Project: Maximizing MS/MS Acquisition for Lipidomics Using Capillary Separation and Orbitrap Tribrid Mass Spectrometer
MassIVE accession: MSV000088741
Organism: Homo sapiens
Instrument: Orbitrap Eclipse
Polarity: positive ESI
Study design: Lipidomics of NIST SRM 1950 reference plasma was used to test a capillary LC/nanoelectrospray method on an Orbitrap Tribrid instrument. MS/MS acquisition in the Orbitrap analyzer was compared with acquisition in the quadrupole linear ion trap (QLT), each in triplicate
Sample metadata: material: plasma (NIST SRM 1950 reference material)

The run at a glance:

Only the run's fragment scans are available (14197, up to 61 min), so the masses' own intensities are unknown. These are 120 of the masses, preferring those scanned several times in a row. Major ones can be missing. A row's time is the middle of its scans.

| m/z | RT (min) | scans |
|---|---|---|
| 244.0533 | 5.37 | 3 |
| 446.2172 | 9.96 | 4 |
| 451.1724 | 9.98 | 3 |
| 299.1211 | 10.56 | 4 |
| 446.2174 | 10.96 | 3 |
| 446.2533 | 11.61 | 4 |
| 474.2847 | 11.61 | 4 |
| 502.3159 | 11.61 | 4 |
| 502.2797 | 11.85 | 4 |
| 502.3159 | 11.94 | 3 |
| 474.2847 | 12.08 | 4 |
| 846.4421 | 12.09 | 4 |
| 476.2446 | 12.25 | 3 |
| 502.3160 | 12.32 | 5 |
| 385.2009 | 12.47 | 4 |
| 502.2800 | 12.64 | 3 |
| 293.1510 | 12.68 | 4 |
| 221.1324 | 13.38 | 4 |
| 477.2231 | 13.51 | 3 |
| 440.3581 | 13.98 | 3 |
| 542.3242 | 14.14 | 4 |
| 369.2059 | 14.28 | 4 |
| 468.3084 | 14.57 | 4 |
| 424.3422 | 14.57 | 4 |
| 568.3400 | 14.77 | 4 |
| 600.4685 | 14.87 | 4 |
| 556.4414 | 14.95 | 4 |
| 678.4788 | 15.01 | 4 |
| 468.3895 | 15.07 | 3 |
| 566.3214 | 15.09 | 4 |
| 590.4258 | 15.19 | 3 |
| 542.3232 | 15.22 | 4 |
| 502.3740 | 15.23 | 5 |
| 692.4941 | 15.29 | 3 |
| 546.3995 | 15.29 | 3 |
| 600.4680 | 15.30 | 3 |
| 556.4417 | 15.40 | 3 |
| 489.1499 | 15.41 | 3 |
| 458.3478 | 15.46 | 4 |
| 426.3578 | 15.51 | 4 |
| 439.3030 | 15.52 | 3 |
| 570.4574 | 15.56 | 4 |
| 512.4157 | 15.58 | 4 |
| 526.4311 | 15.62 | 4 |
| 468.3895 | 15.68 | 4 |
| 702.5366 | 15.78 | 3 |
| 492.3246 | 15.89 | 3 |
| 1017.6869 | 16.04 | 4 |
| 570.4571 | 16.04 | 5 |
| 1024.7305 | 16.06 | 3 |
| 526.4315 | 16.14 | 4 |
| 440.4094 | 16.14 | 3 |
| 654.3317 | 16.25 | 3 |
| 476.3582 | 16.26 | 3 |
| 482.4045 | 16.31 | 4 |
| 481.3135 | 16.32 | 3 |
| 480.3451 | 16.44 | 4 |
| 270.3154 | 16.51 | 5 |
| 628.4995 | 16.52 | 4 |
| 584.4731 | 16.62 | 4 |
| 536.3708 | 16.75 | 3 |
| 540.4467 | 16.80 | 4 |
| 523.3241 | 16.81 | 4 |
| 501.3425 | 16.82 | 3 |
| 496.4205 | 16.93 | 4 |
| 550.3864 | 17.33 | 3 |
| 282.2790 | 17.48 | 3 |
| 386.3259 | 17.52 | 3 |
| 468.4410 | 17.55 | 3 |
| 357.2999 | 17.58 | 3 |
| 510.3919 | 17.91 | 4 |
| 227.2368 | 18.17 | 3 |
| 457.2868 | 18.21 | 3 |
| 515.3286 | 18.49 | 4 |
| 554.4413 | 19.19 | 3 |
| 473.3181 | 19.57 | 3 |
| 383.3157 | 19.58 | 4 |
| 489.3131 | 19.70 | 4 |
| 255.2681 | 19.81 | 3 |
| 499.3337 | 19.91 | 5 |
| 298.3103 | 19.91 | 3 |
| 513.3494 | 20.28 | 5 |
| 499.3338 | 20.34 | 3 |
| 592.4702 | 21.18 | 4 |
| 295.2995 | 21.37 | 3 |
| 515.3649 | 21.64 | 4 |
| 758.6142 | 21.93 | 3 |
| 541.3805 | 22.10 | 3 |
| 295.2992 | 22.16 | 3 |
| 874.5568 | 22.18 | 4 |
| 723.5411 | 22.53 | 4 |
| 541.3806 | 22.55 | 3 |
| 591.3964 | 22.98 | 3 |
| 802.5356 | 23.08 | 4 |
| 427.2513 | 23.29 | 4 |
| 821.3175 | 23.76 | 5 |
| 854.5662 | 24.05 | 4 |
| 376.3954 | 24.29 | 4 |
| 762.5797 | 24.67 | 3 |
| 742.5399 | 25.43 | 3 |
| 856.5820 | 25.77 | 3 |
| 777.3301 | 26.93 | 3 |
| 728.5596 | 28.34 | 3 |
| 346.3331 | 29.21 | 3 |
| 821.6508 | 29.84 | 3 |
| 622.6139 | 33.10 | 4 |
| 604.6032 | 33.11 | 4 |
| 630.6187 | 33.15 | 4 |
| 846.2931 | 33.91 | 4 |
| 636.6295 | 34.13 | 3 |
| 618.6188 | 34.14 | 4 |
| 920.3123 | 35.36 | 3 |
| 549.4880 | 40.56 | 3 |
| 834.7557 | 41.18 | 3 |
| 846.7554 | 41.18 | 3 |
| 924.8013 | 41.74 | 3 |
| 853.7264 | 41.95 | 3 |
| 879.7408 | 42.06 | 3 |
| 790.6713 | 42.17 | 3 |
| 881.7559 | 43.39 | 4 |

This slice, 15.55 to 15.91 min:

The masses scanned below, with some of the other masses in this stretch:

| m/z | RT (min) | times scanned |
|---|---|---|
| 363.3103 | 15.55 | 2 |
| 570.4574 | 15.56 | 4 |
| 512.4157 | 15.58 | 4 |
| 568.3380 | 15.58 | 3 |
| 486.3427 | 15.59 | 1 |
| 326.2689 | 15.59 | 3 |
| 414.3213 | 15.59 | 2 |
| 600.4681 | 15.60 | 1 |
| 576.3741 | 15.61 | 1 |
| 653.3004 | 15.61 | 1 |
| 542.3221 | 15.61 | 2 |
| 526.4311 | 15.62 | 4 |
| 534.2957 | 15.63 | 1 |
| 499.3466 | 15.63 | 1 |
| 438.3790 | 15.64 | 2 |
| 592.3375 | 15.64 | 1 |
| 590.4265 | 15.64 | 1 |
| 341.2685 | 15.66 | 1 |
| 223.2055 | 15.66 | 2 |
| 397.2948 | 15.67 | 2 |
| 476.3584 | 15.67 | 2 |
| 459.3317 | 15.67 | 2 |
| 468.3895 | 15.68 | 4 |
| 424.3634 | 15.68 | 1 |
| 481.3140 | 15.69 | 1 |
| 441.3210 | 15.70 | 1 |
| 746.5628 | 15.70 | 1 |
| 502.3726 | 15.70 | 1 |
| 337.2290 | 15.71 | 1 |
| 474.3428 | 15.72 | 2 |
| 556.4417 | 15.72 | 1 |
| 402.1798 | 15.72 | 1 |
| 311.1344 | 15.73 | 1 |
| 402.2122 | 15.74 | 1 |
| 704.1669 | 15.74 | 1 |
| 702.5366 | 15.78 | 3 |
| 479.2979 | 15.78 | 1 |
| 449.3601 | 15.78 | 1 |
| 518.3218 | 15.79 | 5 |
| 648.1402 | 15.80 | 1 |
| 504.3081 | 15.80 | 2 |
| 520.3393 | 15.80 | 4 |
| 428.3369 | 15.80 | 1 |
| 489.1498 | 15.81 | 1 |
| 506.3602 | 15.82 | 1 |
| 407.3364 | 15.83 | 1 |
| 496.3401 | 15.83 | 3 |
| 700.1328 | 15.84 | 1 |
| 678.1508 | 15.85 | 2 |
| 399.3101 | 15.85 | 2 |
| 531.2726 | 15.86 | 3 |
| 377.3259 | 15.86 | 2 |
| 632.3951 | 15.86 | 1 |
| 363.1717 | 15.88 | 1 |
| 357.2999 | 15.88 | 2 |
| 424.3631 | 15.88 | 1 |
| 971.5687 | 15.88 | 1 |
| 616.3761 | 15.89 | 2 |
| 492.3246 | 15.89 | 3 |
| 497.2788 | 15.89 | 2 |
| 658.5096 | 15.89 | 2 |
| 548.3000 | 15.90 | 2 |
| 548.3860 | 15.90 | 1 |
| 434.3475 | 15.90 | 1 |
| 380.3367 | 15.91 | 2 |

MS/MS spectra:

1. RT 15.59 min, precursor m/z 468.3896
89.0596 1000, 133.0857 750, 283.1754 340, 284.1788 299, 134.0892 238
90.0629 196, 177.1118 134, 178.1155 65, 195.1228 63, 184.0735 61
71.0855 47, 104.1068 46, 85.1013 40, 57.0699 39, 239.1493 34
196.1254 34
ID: C24H54NO7+; most likely C24H50O7 as [M+NH4]+. No structure assigned. Likely class: Organooxygen compounds.
Peak assignments: 71.0855 C5H11+ | 85.1013 C6H13+ | 195.1228 C8H19O5+ | 283.1754 C12H27O7+
Structure candidates for C24H50O7 [M+NH4]+, most likely first: Hexaethylene glycol monododecyl ether, CCCCCCCCCCCCOCCOCCOCCOCCOCCOCCO (16%) | CCCCCCCCCCC(C)OCCOCCOCCOCCOCCOCCO (in silico) (6%) | CCCCCCCC(CCCC)OCCOCCOCCOCCOCCOCCO (6%) | CCCCCCCCCC(CC)OCCOCCOCCOCCOCCOCCO (in silico) (3%) | not listed (69%)

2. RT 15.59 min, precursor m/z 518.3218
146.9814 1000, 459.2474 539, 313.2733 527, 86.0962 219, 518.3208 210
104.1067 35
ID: Composition C24H50NNaO7P+; not identified further. Likely class: Glycerophospholipids.
Peak assignments: 86.0962 C5H12N+ | 146.9814 C2H5NaO4P+ | 313.2733 C19H37O3+ | 459.2474 C21H41NaO7P+ loss of C3H9N | 518.3208 precursor

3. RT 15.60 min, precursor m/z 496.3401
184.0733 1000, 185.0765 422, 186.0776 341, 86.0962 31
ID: Composition C24H51NO7P+; not identified further. Likely class: Glycerophospholipids.
Peak assignments: 184.0733 C5H15NO4P+

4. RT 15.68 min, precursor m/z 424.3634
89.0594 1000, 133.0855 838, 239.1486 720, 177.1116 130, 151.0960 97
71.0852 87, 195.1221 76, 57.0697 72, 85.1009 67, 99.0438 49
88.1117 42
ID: Likely Laureth-5, CCCCCCCCCCCCOCCOCCOCCOCCOCCO or a close isomer (C22H46O6, [M+NH4]+). Likely class: Organooxygen compounds.
Peak assignments: 57.0697 C4H9+ | 71.0852 C5H11+ | 85.1009 C6H13+ | 99.0438 C5H7O2+ | 151.0960 C6H15O4+ | 195.1221 C8H19O5+ | 239.1486 C10H23O6+
Structure candidates for C22H46O6 [M+NH4]+, most likely first: Laureth-5, CCCCCCCCCCCCOCCOCCOCCOCCOCCO (48%) | CCCCCCCCCCC(C)OCCOCCOCCOCCOCCO (17%) | CCCCCCCCCC(CC)OCCOCCOCCOCCOCCO (9%) | CCCCCCCC(CCCC)OCCOCCOCCOCCOCCO (4%) | not listed (22%)

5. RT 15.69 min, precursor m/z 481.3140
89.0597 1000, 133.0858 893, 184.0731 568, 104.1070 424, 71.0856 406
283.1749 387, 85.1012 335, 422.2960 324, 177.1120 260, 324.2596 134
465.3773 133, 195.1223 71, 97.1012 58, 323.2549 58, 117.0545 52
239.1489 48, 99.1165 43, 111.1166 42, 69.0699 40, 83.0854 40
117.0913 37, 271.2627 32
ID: Low-mass fragments fit 133.0858 C6H13O3+, 117.0545 C5H9O3+, 104.1070 C5H14NO+, 97.1012 C7H13+, 89.0597 C4H9O2+, 85.1012 C6H13+, 71.0856 C5H11+.

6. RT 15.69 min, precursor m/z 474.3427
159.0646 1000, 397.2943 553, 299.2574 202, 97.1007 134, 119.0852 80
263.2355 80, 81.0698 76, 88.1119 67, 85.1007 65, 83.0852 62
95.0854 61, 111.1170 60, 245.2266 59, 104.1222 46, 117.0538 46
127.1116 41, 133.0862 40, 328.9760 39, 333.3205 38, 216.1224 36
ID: Best ion formula, uncertain: C25H48NO7+.
Peak assignments: 81.0698 C6H9+ | 83.0852 C6H11+ | 85.1007 C6H13+ | 95.0854 C7H11+ | 97.1007 C7H13+ | 111.1170 C8H15+ | 117.0538 C5H9O3+ | 119.0852 C9H11+ | 127.1116 C8H15O+ | 159.0646 C7H11O4+ | 245.2266 C18H29+ | 263.2355 C18H31O+ | 299.2574 C18H35O3+ | 397.2943 C23H41O5+ loss of C2H7NO2

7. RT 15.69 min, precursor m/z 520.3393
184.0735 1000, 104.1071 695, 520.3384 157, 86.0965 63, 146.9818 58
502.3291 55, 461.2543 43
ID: C26H51NO7P+; most likely C26H50NO7P as [M+H]+. No structure assigned. Likely class: Glycerophospholipids.
Peak assignments: 86.0965 C5H12N+ | 104.1071 C5H14NO+ | 184.0735 C5H15NO4P+ | 502.3291 C26H49NO6P+ loss of H2O | 520.3384 precursor

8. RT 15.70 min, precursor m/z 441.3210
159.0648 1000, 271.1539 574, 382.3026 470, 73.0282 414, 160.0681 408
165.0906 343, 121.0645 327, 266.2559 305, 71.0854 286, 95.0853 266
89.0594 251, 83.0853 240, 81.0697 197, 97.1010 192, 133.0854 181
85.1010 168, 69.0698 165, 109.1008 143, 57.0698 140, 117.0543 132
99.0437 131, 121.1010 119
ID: C25H45O6+; most likely C25H44O6 as [M+H]+. No structure assigned. Likely class: Glycerolipids.
Peak assignments: 57.0698 C4H9+ | 69.0698 C5H9+ | 71.0854 C5H11+ | 73.0282 C3H5O2+ | 81.0697 C6H9+ | 83.0853 C6H11+ | 85.1010 C6H13+ | 95.0853 C7H11+ | 97.1010 C7H13+ | 99.0437 C5H7O2+ | 109.1008 C8H13+ | 117.0543 C5H9O3+ | 121.0645 C8H9O+ | 121.1010 C9H13+ | 159.0648 C7H11O4+ | 165.0906 C10H13O2+ | 271.1539 C14H23O5+

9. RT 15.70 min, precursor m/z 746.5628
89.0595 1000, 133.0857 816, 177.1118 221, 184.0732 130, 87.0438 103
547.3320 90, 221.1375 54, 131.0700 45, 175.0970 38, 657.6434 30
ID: Best ion formula, uncertain: C37H80NO13+. Likely class: Organooxygen compounds.
Peak assignments: 87.0438 C4H7O2+ | 89.0595 C4H9O2+ | 131.0700 C6H11O3+ | 133.0857 C6H13O3+ | 177.1118 C8H17O4+ | 221.1375 C10H21O5+ | 547.3320 C24H51O13+
Structure candidates for C37H76O13 [M+NH4]+, most likely first: CCCCCCCCCCCCCOCCOCCOCCOCCOCCOCCOCCOCCOCCOCCOCCOCCO (16%) | CCCCCCCCCCCC(C)OCCOCCOCCOCCOCCOCCOCCOCCOCCOCCOCCOCCO (in silico) (6%) | not listed (78%)

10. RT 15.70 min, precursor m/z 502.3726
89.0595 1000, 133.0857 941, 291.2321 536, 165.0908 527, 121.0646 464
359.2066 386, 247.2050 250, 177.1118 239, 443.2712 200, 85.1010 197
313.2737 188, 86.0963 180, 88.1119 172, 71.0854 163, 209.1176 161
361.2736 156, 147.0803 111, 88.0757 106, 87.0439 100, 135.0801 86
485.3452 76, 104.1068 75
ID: C27H52NO7+; most likely C27H48O7 as [M+NH4]+. No structure assigned. Likely class: Benzene and substituted derivatives.
Peak assignments: 71.0854 C5H11+ | 85.1010 C6H13+ | 87.0439 C4H7O2+ | 121.0646 C8H9O+ | 135.0801 C9H11O+ | 147.0803 C10H11O+ | 165.0908 C10H13O2+ | 209.1176 C12H17O3+ | 247.2050 C17H27O+ | 313.2737 C19H37O3+ | 359.2066 C18H31O7+ | 485.3452 C27H49O7+ loss of NH3
Structure candidates for C27H48O7 [M+NH4]+, most likely first: CCCCCCC(C)(C)c1ccc(OCCOCCOCCOCCOCCOCCO)cc1 (21%) | CCCCCCCCCc1ccc(OCCOCCOCCOCCOCCOCCO)cc1 (14%) | not listed (65%)

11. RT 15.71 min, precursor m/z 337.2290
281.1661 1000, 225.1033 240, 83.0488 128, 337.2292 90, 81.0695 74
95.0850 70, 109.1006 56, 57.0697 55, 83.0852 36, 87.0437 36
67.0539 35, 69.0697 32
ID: Losses from the precursor: C4H8 to 281.1661. Low-mass fragments fit 109.1006 C8H13+, 95.0850 C7H11+, 83.0488 C5H7O+, 81.0695 C6H9+, 57.0697 C4H9+. Ranked ion formulas (unconfirmed): C20H34O2P+, score 0.19.

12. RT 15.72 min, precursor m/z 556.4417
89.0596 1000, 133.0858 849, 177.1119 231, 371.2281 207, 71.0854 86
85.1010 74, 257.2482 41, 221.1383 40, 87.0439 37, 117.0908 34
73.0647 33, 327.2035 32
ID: Tentatively Octaethylene glycol monododecyl ether, CCCCCCCCCCCCOCCOCCOCCOCCOCCOCCOCCOCCO or a related isomer (C28H58O9, [M+NH4]+). Likely class: Organooxygen compounds.
Peak assignments: 71.0854 C5H11+ | 85.1010 C6H13+ | 89.0596 C4H9O2+ | 133.0858 C6H13O3+ | 177.1119 C8H17O4+ | 221.1383 C10H21O5+
Structure candidates for C28H58O9 [M+NH4]+, most likely first: Octaethylene glycol monododecyl ether, CCCCCCCCCCCCOCCOCCOCCOCCOCCOCCOCCOCCO (43%) | not listed (57%)

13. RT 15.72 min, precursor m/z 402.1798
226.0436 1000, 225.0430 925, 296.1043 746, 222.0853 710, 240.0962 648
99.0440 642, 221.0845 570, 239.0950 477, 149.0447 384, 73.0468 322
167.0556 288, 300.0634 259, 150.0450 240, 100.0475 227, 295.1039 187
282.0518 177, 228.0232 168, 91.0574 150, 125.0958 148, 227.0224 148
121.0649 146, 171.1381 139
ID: Low-mass fragments fit 167.0556 C6H7N4O2+, 125.0958 C8H13O+, 121.0649 C8H9O+, 99.0440 C5H7O2+.

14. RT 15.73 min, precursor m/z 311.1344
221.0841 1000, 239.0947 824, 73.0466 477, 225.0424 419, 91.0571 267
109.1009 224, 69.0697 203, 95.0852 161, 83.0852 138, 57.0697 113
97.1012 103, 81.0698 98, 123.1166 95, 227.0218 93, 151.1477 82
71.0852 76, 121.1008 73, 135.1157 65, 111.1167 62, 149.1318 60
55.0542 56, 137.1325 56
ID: Likely metal adduct ion.

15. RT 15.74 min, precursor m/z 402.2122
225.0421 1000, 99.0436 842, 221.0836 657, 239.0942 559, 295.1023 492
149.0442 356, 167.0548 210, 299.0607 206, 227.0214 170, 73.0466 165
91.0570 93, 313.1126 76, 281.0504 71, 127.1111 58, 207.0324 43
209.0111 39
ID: Likely siloxane background ion.

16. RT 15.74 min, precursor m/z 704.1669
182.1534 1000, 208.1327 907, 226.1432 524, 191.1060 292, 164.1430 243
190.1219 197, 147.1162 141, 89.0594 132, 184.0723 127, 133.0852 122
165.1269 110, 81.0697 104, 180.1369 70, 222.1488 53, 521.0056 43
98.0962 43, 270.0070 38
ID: Low-mass fragments fit 165.1269 C11H17O+, 164.1430 C11H18N+, 147.1162 C11H15+, 133.0852 C6H13O3+, 89.0594 C4H9O2+, 81.0697 C6H9+.

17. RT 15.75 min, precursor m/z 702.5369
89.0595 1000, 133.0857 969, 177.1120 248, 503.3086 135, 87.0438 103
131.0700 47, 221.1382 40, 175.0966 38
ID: Best ion formula, uncertain: C35H76NO12+.
Peak assignments: 87.0438 C4H7O2+ | 89.0595 C4H9O2+ | 131.0700 C6H11O3+ | 133.0857 C6H13O3+ | 177.1120 C8H17O4+
Structure candidates for C35H72O12 [M+NH4]+, most likely first: CCCCCCCCCCCCCOCCOCCOCCOCCOCCOCCOCCOCCOCCOCCOCCO (41%) | not listed (59%)

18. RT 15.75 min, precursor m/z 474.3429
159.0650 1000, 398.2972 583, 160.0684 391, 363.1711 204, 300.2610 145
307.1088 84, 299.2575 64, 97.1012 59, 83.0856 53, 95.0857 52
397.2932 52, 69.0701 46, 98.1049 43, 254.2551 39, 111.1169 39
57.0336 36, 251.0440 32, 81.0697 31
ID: Best ion formula, uncertain: C25H48NO7+.

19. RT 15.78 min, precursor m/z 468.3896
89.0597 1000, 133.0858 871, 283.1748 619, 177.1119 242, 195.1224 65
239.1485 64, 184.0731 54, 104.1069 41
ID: C24H54NO7+; most likely C24H50O7 as [M+NH4]+. No structure assigned. Likely class: Organooxygen compounds.
Peak assignments: 195.1224 C8H19O5+ | 239.1485 C10H23O6+ | 283.1748 C12H27O7+
Structure candidates for C24H50O7 [M+NH4]+, most likely first: Hexaethylene glycol monododecyl ether, CCCCCCCCCCCCOCCOCCOCCOCCOCCOCCO (38%) | CCCCCCCCCCC(C)OCCOCCOCCOCCOCCOCCO (in silico) (5%) | not listed (57%)

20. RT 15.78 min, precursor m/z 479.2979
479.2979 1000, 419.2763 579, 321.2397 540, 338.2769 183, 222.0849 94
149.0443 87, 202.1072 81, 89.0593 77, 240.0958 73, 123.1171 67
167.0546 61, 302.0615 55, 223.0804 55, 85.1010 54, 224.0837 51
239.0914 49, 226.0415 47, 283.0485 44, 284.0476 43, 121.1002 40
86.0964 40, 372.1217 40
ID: C25H44NaO7+; most likely C25H44O7 as [M+Na]+. No structure assigned. This ion alone may not settle the call.
Peak assignments: 85.1010 C6H13+ | 121.1002 C9H13+ | 123.1171 C9H15+ | 149.0443 C5H9O5+ | 167.0546 C5H11O6+ | 223.0804 C8H15O7+ | 239.0914 C12H15O5+ | 321.2397 C18H34NaO3+ | 419.2763 C23H40NaO5+ loss of C2H4O2 | 479.2979 precursor

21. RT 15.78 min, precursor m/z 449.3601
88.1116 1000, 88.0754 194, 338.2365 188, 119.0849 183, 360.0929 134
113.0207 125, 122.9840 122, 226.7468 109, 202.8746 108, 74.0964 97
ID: Composition C26H50NaO4+; not identified further. This ion alone may not settle the call. Much of the strong signal is not assigned to this ion.

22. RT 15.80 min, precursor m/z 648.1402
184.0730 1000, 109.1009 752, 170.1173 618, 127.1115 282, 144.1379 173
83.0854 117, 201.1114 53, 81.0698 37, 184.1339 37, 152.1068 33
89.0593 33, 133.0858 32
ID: Ranked ion formulas (unconfirmed): C25H30NO19+, score 0.87. Assuming C25H30NO19+: peaks explained: 201.1114 C10H17O4+, 170.1173 C9H16NO2+, 127.1115 C8H15O+, 109.1009 C8H13+, 83.0854 C6H11+.

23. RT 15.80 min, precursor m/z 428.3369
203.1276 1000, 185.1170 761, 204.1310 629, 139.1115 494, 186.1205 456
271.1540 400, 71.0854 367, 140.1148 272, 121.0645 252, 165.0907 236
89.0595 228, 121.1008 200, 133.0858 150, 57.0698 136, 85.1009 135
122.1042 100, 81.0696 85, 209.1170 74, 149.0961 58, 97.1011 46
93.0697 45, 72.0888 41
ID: Best ion formula, uncertain: C24H46NO5+.
Peak assignments: 57.0698 C4H9+ | 71.0854 C5H11+ | 81.0696 C6H9+ | 85.1009 C6H13+ | 93.0697 C7H9+ | 97.1011 C7H13+ | 121.0645 C8H9O+ | 121.1008 C9H13+ | 139.1115 C9H15O+ | 149.0961 C10H13O+ | 165.0907 C10H13O2+ | 185.1170 C10H17O3+ | 203.1276 C10H19O4+ | 209.1170 C12H17O3+ | 271.1540 C14H23O5+

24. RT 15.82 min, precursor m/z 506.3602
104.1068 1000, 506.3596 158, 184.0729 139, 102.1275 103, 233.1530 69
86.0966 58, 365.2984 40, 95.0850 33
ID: Probably LPC O-18:2, C26H52NO6P, as [M+H]+.
Peak assignments: 86.0966 C5H12N+ | 102.1275 C6H16N+ | 104.1068 C5H14NO+ | 184.0729 C5H15NO4P+ | 233.1530 C15H21O2+ | 506.3596 precursor

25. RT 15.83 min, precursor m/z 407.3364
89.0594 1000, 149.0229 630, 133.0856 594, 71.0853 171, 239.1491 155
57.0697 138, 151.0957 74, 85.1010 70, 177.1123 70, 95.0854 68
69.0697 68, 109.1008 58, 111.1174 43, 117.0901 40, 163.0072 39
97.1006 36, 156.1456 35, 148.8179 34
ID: Tentatively Laureth-5, CCCCCCCCCCCCOCCOCCOCCOCCOCCO or a related isomer (C22H46O6, [M+H]+). Likely class: Organooxygen compounds.
Peak assignments: 57.0697 C4H9+ | 69.0697 C5H9+ | 71.0853 C5H11+ | 85.1010 C6H13+ | 95.0854 C7H11+ | 109.1008 C8H13+ | 111.1174 C8H15+ | 151.0957 C6H15O4+ | 239.1491 C10H23O6+

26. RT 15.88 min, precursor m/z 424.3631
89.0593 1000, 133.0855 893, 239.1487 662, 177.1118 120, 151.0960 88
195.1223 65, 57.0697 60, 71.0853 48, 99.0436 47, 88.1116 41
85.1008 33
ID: Appears at about the same time as scan 25, and together they fit one molecule, C22H46O6, as [M+H]+ there and [M+NH4]+ here. Likely Laureth-5, CCCCCCCCCCCCOCCOCCOCCOCCOCCO or a close isomer (C22H46O6, [M+NH4]+). Likely class: Organooxygen compounds.
Peak assignments: 57.0697 C4H9+ | 71.0853 C5H11+ | 99.0436 C5H7O2+ | 151.0960 C6H15O4+ | 195.1223 C8H19O5+ | 239.1487 C10H23O6+
Structure candidates for C22H46O6 [M+NH4]+, most likely first: Laureth-5, CCCCCCCCCCCCOCCOCCOCCOCCOCCO (49%) | CCCCCCCCCCC(C)OCCOCCOCCOCCOCCO (17%) | CCCCCCCCCC(CC)OCCOCCOCCOCCOCCO (9%) | CCCCCCCC(CCCC)OCCOCCOCCOCCOCCO (4%) | not listed (21%)

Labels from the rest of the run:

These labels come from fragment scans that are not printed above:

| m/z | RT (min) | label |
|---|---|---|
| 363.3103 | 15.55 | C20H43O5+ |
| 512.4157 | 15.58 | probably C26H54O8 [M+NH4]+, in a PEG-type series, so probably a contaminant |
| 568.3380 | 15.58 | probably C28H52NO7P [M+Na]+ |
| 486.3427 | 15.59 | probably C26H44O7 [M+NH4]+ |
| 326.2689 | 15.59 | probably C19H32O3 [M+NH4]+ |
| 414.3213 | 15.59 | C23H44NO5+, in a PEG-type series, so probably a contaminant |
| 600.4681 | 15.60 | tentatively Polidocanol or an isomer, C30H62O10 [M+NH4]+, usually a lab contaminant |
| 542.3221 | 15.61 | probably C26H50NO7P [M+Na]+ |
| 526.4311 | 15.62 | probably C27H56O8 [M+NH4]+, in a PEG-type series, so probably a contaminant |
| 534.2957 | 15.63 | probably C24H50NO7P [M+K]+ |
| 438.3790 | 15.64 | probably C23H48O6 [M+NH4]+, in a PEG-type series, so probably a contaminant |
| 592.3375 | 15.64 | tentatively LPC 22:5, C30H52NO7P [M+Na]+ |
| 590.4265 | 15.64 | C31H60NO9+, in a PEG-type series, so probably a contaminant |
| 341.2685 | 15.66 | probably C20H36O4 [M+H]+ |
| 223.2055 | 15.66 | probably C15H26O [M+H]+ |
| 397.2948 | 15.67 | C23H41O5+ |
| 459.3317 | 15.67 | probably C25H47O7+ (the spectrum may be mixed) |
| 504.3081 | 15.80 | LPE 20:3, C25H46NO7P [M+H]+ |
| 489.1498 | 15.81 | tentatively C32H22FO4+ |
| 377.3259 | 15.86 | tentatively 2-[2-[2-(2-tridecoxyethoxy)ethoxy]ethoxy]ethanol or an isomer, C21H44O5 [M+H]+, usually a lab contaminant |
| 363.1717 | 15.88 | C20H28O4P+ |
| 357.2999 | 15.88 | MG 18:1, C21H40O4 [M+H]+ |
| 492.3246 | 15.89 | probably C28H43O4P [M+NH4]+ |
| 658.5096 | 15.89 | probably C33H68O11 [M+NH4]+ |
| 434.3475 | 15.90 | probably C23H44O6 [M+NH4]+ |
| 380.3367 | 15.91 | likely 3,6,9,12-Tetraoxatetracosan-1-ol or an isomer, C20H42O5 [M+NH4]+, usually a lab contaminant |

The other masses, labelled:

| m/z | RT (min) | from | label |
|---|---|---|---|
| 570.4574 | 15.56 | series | likely an ethoxylated polymer, in a series 44.026 Da apart in neutral mass |
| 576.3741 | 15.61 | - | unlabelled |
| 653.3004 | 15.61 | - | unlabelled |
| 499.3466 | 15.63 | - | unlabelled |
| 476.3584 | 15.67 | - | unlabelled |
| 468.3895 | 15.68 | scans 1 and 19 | probably C24H50O7 [M+NH4]+, in a PEG-type series, so probably a contaminant |
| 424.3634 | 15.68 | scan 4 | likely Laureth-5 or an isomer, C22H46O6 [M+NH4]+, usually a lab contaminant |
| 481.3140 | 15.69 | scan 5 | unlabelled |
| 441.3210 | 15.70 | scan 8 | probably C25H44O6 [M+H]+ |
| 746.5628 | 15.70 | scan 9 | tentatively C37H80NO13+ |
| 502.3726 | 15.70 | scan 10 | probably C27H48O7 [M+NH4]+ |
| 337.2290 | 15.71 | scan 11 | unlabelled |
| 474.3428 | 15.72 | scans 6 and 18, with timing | probably [M+NH4]+ of the molecule that gives 479.2979 (C25H44O7) |
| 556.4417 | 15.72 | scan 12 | tentatively Octaethylene glycol monododecyl ether or an isomer, C28H58O9 [M+NH4]+, usually a lab contaminant |
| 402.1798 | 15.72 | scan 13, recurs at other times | unlabelled (perhaps background, or a peak's tail) |
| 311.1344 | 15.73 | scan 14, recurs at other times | probably a metal adduct ion (perhaps background, or a peak's tail) |
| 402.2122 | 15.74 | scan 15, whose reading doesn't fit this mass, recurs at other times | unlabelled (perhaps background, or a peak's tail) |
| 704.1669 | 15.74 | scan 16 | unlabelled |
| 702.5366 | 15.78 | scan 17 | tentatively C35H76NO12+ |
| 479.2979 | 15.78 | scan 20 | probably C25H44O7 [M+Na]+ |
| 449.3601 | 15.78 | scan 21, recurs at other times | probably C26H50NaO4+ (the spectrum may be mixed) (perhaps background, or a peak's tail) |
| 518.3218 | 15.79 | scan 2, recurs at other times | C24H50NNaO7P+ (perhaps background, or a peak's tail) |
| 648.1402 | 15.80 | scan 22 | unlabelled |
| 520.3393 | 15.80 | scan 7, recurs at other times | probably C26H50NO7P [M+H]+ (perhaps background, or a peak's tail) |
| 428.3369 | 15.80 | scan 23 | tentatively C24H46NO5+ |
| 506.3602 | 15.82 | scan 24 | likely LPC O-18:2, C26H52NO6P [M+H]+ |
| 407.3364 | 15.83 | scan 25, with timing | probably [M+H]+ of the molecule that gives 424.3631 (likely Laureth-5 or an isomer), usually a lab contaminant |
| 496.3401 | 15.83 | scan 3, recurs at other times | C24H51NO7P+ (perhaps background, or a peak's tail) |
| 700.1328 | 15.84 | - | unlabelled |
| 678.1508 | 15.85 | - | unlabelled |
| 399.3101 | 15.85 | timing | probably [M+H-H2O]+ of the molecule that gives 434.3475 (C23H44O6) |
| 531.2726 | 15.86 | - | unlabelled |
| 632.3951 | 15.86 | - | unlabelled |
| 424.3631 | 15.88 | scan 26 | likely Laureth-5 or an isomer, C22H46O6 [M+NH4]+, usually a lab contaminant |
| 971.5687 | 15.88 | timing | probably [2M+Na]+ of the molecule that gives 492.3246 (C28H43O4P) |
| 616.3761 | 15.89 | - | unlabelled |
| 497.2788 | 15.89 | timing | probably [M+Na]+ of the molecule that gives 492.3246 (C28H43O4P) |
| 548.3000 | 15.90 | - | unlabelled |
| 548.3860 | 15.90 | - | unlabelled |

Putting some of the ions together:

- At 15.78 min, 2 masses probably come from one molecule, C25H44O7: 479.2979 [M+Na]+ and 474.3428 [M+NH4]+.
- At 15.88 min, 2 masses probably come from one molecule, likely Laureth-5 or an isomer (C22H46O6), usually a lab contaminant: 424.3631 [M+NH4]+ and 407.3364 [M+H]+.
- At 15.89 min, 3 masses probably come from one molecule, C28H43O4P: 492.3246 [M+NH4]+, 497.2788 [M+Na]+ and 971.5687 [2M+Na]+.
- At 15.90 min, 2 masses probably come from one molecule, C23H44O6: 434.3475 [M+NH4]+ and 399.3101 [M+H-H2O]+.